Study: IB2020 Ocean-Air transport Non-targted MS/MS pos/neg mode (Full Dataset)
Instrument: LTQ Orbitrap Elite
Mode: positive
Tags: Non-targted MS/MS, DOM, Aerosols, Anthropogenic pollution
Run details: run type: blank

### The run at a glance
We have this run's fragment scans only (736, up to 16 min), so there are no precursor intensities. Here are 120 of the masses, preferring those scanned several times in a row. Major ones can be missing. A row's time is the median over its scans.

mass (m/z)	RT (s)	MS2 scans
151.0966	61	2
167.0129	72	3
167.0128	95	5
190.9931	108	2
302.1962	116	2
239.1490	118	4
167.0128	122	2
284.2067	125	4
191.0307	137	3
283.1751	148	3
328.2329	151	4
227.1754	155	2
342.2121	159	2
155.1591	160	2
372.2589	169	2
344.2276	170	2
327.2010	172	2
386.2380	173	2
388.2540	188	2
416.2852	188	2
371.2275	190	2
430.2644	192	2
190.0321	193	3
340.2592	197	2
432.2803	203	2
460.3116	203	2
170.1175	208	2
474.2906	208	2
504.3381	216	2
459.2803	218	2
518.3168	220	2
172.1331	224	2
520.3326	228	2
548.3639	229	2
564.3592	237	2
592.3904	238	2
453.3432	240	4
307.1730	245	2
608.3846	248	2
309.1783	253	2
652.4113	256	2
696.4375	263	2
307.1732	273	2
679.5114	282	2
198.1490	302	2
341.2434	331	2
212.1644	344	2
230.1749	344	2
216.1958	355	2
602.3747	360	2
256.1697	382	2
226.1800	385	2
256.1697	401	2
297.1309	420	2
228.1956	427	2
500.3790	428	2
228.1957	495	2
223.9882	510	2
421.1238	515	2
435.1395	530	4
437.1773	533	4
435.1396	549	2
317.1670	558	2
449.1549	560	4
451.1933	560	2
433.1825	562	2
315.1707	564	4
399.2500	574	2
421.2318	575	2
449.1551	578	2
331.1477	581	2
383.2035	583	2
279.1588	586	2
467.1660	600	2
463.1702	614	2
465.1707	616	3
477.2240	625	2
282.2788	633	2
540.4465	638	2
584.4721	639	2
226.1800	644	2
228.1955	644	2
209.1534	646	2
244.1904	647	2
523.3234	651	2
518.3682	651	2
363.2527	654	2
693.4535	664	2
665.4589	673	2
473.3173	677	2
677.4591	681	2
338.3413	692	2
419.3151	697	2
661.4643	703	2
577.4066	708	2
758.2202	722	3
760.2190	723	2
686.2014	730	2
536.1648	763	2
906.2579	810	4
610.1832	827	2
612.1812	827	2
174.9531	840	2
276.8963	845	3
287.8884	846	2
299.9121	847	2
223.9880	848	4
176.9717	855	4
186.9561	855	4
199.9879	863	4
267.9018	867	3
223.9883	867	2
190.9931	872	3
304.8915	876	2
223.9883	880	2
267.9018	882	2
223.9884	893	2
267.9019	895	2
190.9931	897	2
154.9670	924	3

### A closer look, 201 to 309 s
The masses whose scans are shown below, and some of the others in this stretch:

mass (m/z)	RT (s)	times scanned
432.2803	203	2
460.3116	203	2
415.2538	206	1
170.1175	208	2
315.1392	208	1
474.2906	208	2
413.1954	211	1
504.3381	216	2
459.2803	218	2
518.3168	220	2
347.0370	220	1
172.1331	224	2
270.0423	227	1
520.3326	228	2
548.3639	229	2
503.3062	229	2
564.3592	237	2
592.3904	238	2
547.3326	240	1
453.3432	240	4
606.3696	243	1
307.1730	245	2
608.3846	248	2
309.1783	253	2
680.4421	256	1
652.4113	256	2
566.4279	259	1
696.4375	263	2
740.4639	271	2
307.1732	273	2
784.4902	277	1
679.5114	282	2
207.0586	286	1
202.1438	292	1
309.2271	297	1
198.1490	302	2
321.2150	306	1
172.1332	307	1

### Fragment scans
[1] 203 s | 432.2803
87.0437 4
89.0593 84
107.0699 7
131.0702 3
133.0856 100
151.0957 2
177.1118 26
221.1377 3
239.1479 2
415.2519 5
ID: [M+NH4]+ of C18H38O10, probably Nonaethylene glycol, OCCOCCOCCOCCOCCOCCOCCOCCOCCO. Estimated probability 0.88.
Candidates for C18H38O10 [M+NH4]+, with the chance of each: Nonaethylene glycol, OCCOCCOCCOCCOCCOCCOCCOCCOCCO 88%; something else 12%
Annotated peaks: 87.0437 = C4H7O2+; 89.0593 = C4H9O2+; 107.0699 = C4H11O3+; 133.0856 = C6H13O3+; 177.1118 = C8H17O4+; 415.2519 = C18H39O10+ (loss of NH3)

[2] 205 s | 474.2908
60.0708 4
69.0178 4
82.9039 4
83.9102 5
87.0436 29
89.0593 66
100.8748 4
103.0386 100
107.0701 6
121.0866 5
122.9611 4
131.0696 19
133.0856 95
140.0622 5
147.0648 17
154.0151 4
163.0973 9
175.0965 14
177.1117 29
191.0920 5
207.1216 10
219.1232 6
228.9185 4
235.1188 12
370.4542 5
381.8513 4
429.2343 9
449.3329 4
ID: Ion C20H44NO11+, likely [M+NH4]+ of C20H40O11; structure open. Estimated probability 0.97.
Candidates for C20H40O11 [M+NH4]+, with the chance of each: CCOC(=O)COCCOCCOCCOCCOCCOCCOCCOCCO (in silico) 19%; something else 81%
Annotated peaks: 87.0436 = C4H7O2+; 89.0593 = C4H9O2+; 103.0386 = C4H7O3+; 107.0701 = C4H11O3+; 131.0696 = C6H11O3+; 133.0856 = C6H13O3+; 147.0648 = C6H11O4+; 175.0965 = C8H15O4+; 177.1117 = C8H17O4+; 207.1216 = C9H19O5+; 235.1188 = C13H17NO3+•

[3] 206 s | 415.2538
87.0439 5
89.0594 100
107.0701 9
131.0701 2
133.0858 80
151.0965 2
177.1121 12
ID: Appears at about the same time as scan 1, and together they fit one molecule, C18H38O10, as [M+NH4]+ there and [M+H]+ here. Formula C18H38O10, ion [M+H]+. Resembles Nonaethylene glycol (OCCOCCOCCOCCOCCOCCOCCOCCOCCO) but not peak for peak; possibly an isomer.
Annotated peaks: 87.0439 = C4H7O2+; 89.0594 = C4H9O2+; 107.0701 = C4H11O3+; 131.0701 = C6H11O3+; 133.0858 = C6H13O3+; 177.1121 = C8H17O4+

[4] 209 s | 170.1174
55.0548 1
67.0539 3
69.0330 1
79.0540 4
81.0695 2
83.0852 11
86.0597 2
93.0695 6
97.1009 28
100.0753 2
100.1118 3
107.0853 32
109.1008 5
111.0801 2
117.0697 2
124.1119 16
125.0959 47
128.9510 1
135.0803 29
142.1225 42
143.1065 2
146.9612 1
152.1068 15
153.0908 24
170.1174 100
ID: The ion is C9H16NO2+. Estimated probability 1.00.
Annotated peaks: 67.0539 = C5H7+; 79.0540 = C6H7+ (loss of C3H9NO2); 81.0695 = C6H9+ (loss of C3H7NO2); 83.0852 = C6H11+ (loss of C3H5NO2); 86.0597 = C4H8NO+ (loss of C5H8O); 93.0695 = C7H9+ (loss of C2H7NO2); 97.1009 = C7H13+ (loss of C2H3NO2); 100.1118 = C6H14N+ (loss of C3H2O2); 107.0853 = C8H11+ (loss of CH5NO2); 109.1008 = C8H13+ (loss of CH3NO2); 124.1119 = C8H14N+ (loss of CH2O2); 125.0959 = C8H13O+ (loss of CH3NO); 135.0803 = C9H11O+ (loss of H2O + NH3); 142.1225 = C8H16NO+ (loss of CO); 143.1065 = C8H15O2+ (loss of HCN); 152.1068 = C9H14NO+ (loss of H2O); 153.0908 = C9H13O2+ (loss of NH3); 170.1174 = C9H16NO2+ (precursor)

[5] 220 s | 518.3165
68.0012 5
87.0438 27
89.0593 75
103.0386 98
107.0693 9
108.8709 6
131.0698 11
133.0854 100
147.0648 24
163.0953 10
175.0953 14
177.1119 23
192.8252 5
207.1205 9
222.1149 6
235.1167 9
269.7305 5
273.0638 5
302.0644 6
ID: Ion C22H48NO12+, likely [M+NH4]+ of C22H44O12; structure open. Estimated probability 0.92.
Candidates for C22H44O12 [M+NH4]+, with the chance of each: CCOC(=O)COCCOCCOCCOCCOCCOCCOCCOCCOCCO (in silico) 20%; COC(=O)CCOCCOCCOCCOCCOCCOCCOCCOCCOCCO 3%; something else 77%
Annotated peaks: 87.0438 = C4H7O2+; 89.0593 = C4H9O2+; 103.0386 = C4H7O3+; 107.0693 = C4H11O3+; 131.0698 = C6H11O3+; 133.0854 = C6H13O3+; 147.0648 = C6H11O4+; 163.0953 = C7H15O4+; 175.0953 = C8H15O4+; 177.1119 = C8H17O4+; 235.1167 = C10H19O6+

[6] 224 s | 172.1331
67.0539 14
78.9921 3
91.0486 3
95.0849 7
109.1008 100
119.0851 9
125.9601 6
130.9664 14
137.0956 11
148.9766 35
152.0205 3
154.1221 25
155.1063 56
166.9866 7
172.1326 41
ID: The ion is C9H18NO2+. Estimated probability 1.00. Likely class: Lactones.
Annotated peaks: 67.0539 = C5H7+; 95.0849 = C7H11+ (loss of C2H7NO2); 109.1008 = C8H13+ (loss of CH5NO2); 119.0851 = C9H11+ (loss of 2 H2O + NH3); 137.0956 = C9H13O+ (loss of H2O + NH3); 154.1221 = C9H16NO+ (loss of H2O); 155.1063 = C9H15O2+ (loss of NH3); 172.1326 = C9H18NO2+ (precursor)

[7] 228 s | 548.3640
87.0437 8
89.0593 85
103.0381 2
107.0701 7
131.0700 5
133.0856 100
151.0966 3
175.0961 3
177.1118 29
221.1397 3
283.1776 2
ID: Ion C24H54NO12+, likely [M+NH4]+ of C24H50O12; structure open. Estimated probability 0.95. Likely class: Organooxygen compounds.
Candidates for C24H50O12 [M+NH4]+, with the chance of each: CCOCCOCCOCCOCCOCCOCCOCCOCCOCCOCCOCCO (in silico) 13%; something else 87%
Annotated peaks: 87.0437 = C4H7O2+; 89.0593 = C4H9O2+; 107.0701 = C4H11O3+; 131.0700 = C6H11O3+; 133.0856 = C6H13O3+; 177.1118 = C8H17O4+

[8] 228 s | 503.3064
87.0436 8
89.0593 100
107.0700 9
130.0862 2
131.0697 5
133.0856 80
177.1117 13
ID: Neutral formula C22H46O12 ([M+H]+); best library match undecaethylene glycol, SMILES OCCOCCOCCOCCOCCOCCOCCOCCOCCOCCOCCO. Isomers are not excluded.
Annotated peaks: 87.0436 = C4H7O2+; 89.0593 = C4H9O2+; 107.0700 = C4H11O3+; 131.0697 = C6H11O3+; 133.0856 = C6H13O3+; 177.1117 = C8H17O4+

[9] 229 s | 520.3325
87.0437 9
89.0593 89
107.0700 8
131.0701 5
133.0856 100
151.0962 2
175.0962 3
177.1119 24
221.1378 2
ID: Comes out with scan 8, and the two masses fit one molecule, C22H46O12, as [M+H]+ there and [M+NH4]+ here. [M+NH4]+ of undecaethylene glycol (C22H46O12); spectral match. OCCOCCOCCOCCOCCOCCOCCOCCOCCOCCOCCO.
Annotated peaks: 87.0437 = C4H7O2+; 89.0593 = C4H9O2+; 131.0701 = C6H11O3+; 133.0856 = C6H13O3+; 175.0962 = C8H15O4+; 177.1119 = C8H17O4+; 221.1378 = C10H21O5+

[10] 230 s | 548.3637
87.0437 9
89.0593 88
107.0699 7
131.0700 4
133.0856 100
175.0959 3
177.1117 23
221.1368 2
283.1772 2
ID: Ion C24H54NO12+, likely [M+NH4]+ of C24H50O12; structure open. Estimated probability 0.95. Likely class: Organooxygen compounds.
Candidates for C24H50O12 [M+NH4]+, with the chance of each: CCOCCOCCOCCOCCOCCOCCOCCOCCOCCOCCOCCO (in silico) 13%; something else 87%
Annotated peaks: 87.0437 = C4H7O2+; 89.0593 = C4H9O2+; 107.0699 = C4H11O3+; 133.0856 = C6H13O3+; 177.1117 = C8H17O4+

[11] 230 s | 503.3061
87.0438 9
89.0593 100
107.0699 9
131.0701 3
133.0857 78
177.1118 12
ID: Neutral formula C22H46O12 ([M+H]+); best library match undecaethylene glycol, SMILES OCCOCCOCCOCCOCCOCCOCCOCCOCCOCCOCCO.
Annotated peaks: 87.0438 = C4H7O2+; 89.0593 = C4H9O2+; 107.0699 = C4H11O3+; 131.0701 = C6H11O3+; 133.0857 = C6H13O3+; 177.1118 = C8H17O4+

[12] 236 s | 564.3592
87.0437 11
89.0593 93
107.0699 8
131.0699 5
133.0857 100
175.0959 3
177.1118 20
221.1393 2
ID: Level 3: C24H50O13 | [M+NH4]+ | dodecaethylene glycol or isomer | OCCOCCOCCOCCOCCOCCOCCOCCOCCOCCOCCOCCO.
Annotated peaks: 87.0437 = C4H7O2+; 89.0593 = C4H9O2+; 131.0699 = C6H11O3+; 133.0857 = C6H13O3+; 175.0959 = C8H15O4+; 177.1118 = C8H17O4+

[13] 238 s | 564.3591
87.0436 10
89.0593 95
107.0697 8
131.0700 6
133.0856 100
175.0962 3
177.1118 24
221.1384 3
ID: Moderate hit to dodecaethylene glycol, OCCOCCOCCOCCOCCOCCOCCOCCOCCOCCOCCOCCO; C24H50O13 as [M+NH4]+. The formula is firmer than the structure.
Annotated peaks: 87.0436 = C4H7O2+; 89.0593 = C4H9O2+; 131.0700 = C6H11O3+; 133.0856 = C6H13O3+; 175.0962 = C8H15O4+; 177.1118 = C8H17O4+; 221.1384 = C10H21O5+

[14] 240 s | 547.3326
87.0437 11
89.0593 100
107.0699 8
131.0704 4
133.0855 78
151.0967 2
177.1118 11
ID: Appears at about the same time as scan 12, and together they fit one molecule, C24H50O13, as [M+NH4]+ there and [M+H]+ here. [M+H]+ of C24H50O13, probably dodecaethylene glycol, OCCOCCOCCOCCOCCOCCOCCOCCOCCOCCOCCOCCO. Estimated probability 0.84.
Candidates for C24H50O13 [M+H]+, with the chance of each: dodecaethylene glycol, OCCOCCOCCOCCOCCOCCOCCOCCOCCOCCOCCOCCO 84%; something else 16%
Annotated peaks: 87.0437 = C4H7O2+; 89.0593 = C4H9O2+; 107.0699 = C4H11O3+; 131.0704 = C6H11O3+; 133.0855 = C6H13O3+; 177.1118 = C8H17O4+

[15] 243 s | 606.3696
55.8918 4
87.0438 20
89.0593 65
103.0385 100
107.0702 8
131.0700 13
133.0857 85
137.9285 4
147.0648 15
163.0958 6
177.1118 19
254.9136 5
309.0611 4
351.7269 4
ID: Ion C26H56NO14+, likely [M+NH4]+ of C26H52O14; structure open. Estimated probability 0.97.
Candidates for C26H52O14 [M+NH4]+, with the chance of each: CCOC(=O)COCCOCCOCCOCCOCCOCCOCCOCCOCCOCCOCCO (in silico) 11%; COC(=O)CCOCCOCCOCCOCCOCCOCCOCCOCCOCCOCCOCCO 6%; something else 83%
Annotated peaks: 87.0438 = C4H7O2+; 89.0593 = C4H9O2+; 103.0385 = C4H7O3+; 107.0702 = C4H11O3+; 131.0700 = C6H11O3+; 133.0857 = C6H13O3+; 147.0648 = C6H11O4+; 163.0958 = C7H15O4+; 177.1118 = C8H17O4+

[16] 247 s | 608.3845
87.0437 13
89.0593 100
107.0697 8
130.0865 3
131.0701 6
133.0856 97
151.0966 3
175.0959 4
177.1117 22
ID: C26H54O14, [M+NH4]+: HO-PEG13-OH or an isomer (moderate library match). OCCOCCOCCOCCOCCOCCOCCOCCOCCOCCOCCOCCOCCO.
Annotated peaks: 87.0437 = C4H7O2+; 89.0593 = C4H9O2+; 133.0856 = C6H13O3+; 177.1117 = C8H17O4+

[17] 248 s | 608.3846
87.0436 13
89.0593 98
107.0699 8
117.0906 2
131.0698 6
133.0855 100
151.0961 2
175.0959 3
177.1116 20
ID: C26H54O14, [M+NH4]+: HO-PEG13-OH or an isomer (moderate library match). OCCOCCOCCOCCOCCOCCOCCOCCOCCOCCOCCOCCOCCO.
Annotated peaks: 87.0436 = C4H7O2+; 89.0593 = C4H9O2+; 117.0906 = C6H13O2+; 133.0855 = C6H13O3+; 177.1116 = C8H17O4+

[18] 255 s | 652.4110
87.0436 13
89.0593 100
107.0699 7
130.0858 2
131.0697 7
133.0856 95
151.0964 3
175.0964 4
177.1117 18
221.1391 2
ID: Formula C28H58O15, ion [M+NH4]+. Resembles HO-PEG14-OH (OCCOCCOCCOCCOCCOCCOCCOCCOCCOCCOCCOCCOCCOCCO) but not peak for peak; possibly an isomer.
Annotated peaks: 87.0436 = C4H7O2+; 89.0593 = C4H9O2+; 131.0697 = C6H11O3+; 133.0856 = C6H13O3+; 175.0964 = C8H15O4+; 177.1117 = C8H17O4+

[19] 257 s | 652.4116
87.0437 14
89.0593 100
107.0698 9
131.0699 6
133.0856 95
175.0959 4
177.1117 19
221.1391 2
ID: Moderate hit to HO-PEG14-OH, OCCOCCOCCOCCOCCOCCOCCOCCOCCOCCOCCOCCOCCOCCO; C28H58O15 as [M+NH4]+. The formula is firmer than the structure.
Annotated peaks: 87.0437 = C4H7O2+; 89.0593 = C4H9O2+; 131.0699 = C6H11O3+; 133.0856 = C6H13O3+; 175.0959 = C8H15O4+; 177.1117 = C8H17O4+

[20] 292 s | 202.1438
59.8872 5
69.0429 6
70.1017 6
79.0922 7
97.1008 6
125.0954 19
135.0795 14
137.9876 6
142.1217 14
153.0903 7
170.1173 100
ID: Ion C10H20NO3+, likely [M+H]+ of C10H19NO3; structure open. Estimated probability 0.91.
Candidates for C10H19NO3 [M+H]+, with the chance of each: methyl 9-amino-9-oxononanoate, COC(=O)CCCCCCCC(N)=O 21%; something else 79%
Annotated peaks: 97.1008 = C7H13+; 125.0954 = C8H13O+ (loss of C2H7NO2); 135.0795 = C9H11O+; 142.1217 = C8H16NO+ (loss of C2H4O2); 153.0903 = C9H13O2+; 170.1173 = C9H16NO2+ (loss of CH4O)

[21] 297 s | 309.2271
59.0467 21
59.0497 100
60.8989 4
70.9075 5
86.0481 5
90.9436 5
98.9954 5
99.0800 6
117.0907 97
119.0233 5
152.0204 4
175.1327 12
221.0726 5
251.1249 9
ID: Ion C15H33O6+, likely [M+H]+ of C15H32O6; structure open. Estimated probability 0.98.
Annotated peaks: 59.0497 = C3H7O+; 99.0800 = C6H11O+; 117.0907 = C6H13O2+; 175.1327 = C9H19O3+

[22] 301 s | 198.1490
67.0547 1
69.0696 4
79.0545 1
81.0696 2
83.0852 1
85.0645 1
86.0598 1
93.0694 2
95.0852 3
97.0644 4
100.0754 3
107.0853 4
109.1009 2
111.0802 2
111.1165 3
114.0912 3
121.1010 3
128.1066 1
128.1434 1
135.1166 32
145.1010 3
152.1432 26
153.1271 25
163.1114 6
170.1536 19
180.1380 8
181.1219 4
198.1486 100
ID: The ion is C11H20NO2+. Estimated probability 1.00.
Annotated peaks: 69.0696 = C5H9+; 81.0696 = C6H9+; 85.0645 = C5H9O+; 93.0694 = C7H9+; 95.0852 = C7H11+; 97.0644 = C6H9O+; 100.0754 = C5H10NO+ (loss of C6H10O); 107.0853 = C8H11+ (loss of C3H9NO2); 109.1009 = C8H13+ (loss of C3H7NO2); 111.0802 = C7H11O+ (loss of C4H9NO); 111.1165 = C8H15+ (loss of C3H5NO2); 114.0912 = C6H12NO+ (loss of C5H8O); 121.1010 = C9H13+ (loss of C2H7NO2); 135.1166 = C10H15+ (loss of CH5NO2); 145.1010 = C11H13+ (loss of 2 H2O + NH3); 152.1432 = C10H18N+ (loss of CH2O2); 153.1271 = C10H17O+ (loss of CH3NO); 163.1114 = C11H15O+ (loss of H2O + NH3); 170.1536 = C10H20NO+ (loss of CO); 180.1380 = C11H18NO+ (loss of H2O); 181.1219 = C11H17O2+ (loss of NH3); 198.1486 = C11H20NO2+ (precursor)

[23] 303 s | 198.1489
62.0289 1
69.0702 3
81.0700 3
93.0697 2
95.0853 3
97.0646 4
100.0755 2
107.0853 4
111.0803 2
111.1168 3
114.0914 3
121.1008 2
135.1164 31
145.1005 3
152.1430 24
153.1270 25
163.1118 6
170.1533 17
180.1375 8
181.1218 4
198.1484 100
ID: The ion is C11H20NO2+. Estimated probability 1.00.
Candidates for C11H19NO2 [M+H]+, with the chance of each: azacyclododecane-2,12-dione, O=C1CCCCCCCCCC(=O)N1 11%; something else 89%
Annotated peaks: 69.0702 = C5H9+; 81.0700 = C6H9+; 93.0697 = C7H9+; 95.0853 = C7H11+; 97.0646 = C6H9O+; 100.0755 = C5H10NO+ (loss of C6H10O); 107.0853 = C8H11+ (loss of C3H9NO2); 111.0803 = C7H11O+ (loss of C4H9NO); 111.1168 = C8H15+ (loss of C3H5NO2); 114.0914 = C6H12NO+ (loss of C5H8O); 121.1008 = C9H13+ (loss of C2H7NO2); 135.1164 = C10H15+ (loss of CH5NO2); 145.1005 = C11H13+ (loss of 2 H2O + NH3); 152.1430 = C10H18N+ (loss of CH2O2); 153.1270 = C10H17O+ (loss of CH3NO); 163.1118 = C11H15O+ (loss of H2O + NH3); 170.1533 = C10H20NO+ (loss of CO); 180.1375 = C11H18NO+ (loss of H2O); 181.1218 = C11H17O2+ (loss of NH3); 198.1484 = C11H20NO2+ (precursor)

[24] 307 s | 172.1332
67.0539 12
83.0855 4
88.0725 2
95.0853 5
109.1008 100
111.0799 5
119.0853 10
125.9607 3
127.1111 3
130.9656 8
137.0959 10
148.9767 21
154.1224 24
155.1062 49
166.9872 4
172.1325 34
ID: The ion is C9H18NO2+. Estimated probability 1.00.
Annotated peaks: 67.0539 = C5H7+; 95.0853 = C7H11+ (loss of C2H7NO2); 109.1008 = C8H13+ (loss of CH5NO2); 111.0799 = C7H11O+ (loss of C2H7NO); 119.0853 = C9H11+ (loss of 2 H2O + NH3); 137.0959 = C9H13O+ (loss of H2O + NH3); 154.1224 = C9H16NO+ (loss of H2O); 155.1062 = C9H15O2+ (loss of NH3); 172.1325 = C9H18NO2+ (precursor)

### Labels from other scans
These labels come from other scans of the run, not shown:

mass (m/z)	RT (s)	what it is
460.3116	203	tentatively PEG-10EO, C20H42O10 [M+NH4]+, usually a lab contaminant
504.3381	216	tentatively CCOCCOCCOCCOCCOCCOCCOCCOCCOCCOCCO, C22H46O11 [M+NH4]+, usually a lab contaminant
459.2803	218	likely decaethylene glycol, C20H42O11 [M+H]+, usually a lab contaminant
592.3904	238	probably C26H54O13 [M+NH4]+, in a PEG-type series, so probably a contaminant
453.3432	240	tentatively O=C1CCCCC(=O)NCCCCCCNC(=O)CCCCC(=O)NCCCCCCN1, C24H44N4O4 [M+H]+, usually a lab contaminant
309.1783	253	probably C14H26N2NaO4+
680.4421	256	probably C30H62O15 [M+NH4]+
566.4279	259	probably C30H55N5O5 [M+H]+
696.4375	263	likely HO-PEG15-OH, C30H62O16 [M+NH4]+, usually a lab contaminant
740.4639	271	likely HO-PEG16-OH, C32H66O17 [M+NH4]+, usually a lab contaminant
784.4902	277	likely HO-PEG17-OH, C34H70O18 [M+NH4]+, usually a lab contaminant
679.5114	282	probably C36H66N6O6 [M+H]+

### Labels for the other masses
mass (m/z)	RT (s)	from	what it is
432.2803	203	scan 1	likely Nonaethylene glycol, C18H38O10 [M+NH4]+, usually a lab contaminant
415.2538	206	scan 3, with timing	probably [M+H]+ of the molecule that gives 432.2803 (likely Nonaethylene glycol), usually a lab contaminant
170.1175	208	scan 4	C9H16NO2+
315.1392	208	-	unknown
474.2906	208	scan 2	probably C20H40O11 [M+NH4]+, in a PEG-type series, so probably a contaminant
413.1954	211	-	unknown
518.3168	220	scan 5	probably C22H44O12 [M+NH4]+, in a PEG-type series, so probably a contaminant
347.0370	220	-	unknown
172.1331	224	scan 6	C9H18NO2+
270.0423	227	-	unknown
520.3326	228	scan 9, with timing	probably [M+NH4]+ of the molecule that gives 503.3062 (putatively undecaethylene glycol), usually a lab contaminant
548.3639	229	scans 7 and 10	probably C24H50O12 [M+NH4]+, in a PEG-type series, so probably a contaminant
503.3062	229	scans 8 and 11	putatively undecaethylene glycol, C22H46O12 [M+H]+, usually a lab contaminant
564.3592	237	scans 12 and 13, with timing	probably [M+NH4]+ of the molecule that gives 547.3326 (likely dodecaethylene glycol), usually a lab contaminant
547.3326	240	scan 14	likely dodecaethylene glycol, C24H50O13 [M+H]+, usually a lab contaminant
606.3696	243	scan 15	probably C26H52O14 [M+NH4]+
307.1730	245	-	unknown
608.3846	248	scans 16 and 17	tentatively HO-PEG13-OH or an isomer, C26H54O14 [M+NH4]+, usually a lab contaminant
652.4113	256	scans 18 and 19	tentatively HO-PEG14-OH or an isomer, C28H58O15 [M+NH4]+, usually a lab contaminant
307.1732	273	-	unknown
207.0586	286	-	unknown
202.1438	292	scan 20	probably C10H19NO3 [M+H]+
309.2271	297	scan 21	probably C15H32O6 [M+H]+
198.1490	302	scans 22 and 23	C11H20NO2+
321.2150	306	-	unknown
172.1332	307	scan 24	C9H18NO2+

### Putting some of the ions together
- At 203 s, 2 masses probably come from one molecule, likely Nonaethylene glycol (C18H38O10), usually a lab contaminant: 432.2803 [M+NH4]+ and 415.2538 [M+H]+.
- At 229 s, 2 masses probably come from one molecule, putatively undecaethylene glycol (C22H46O12), usually a lab contaminant: 503.3062 [M+H]+ and 520.3326 [M+NH4]+.
- At 240 s, 2 masses probably come from one molecule, likely dodecaethylene glycol (C24H50O13), usually a lab contaminant: 547.3326 [M+H]+ and 564.3592 [M+NH4]+.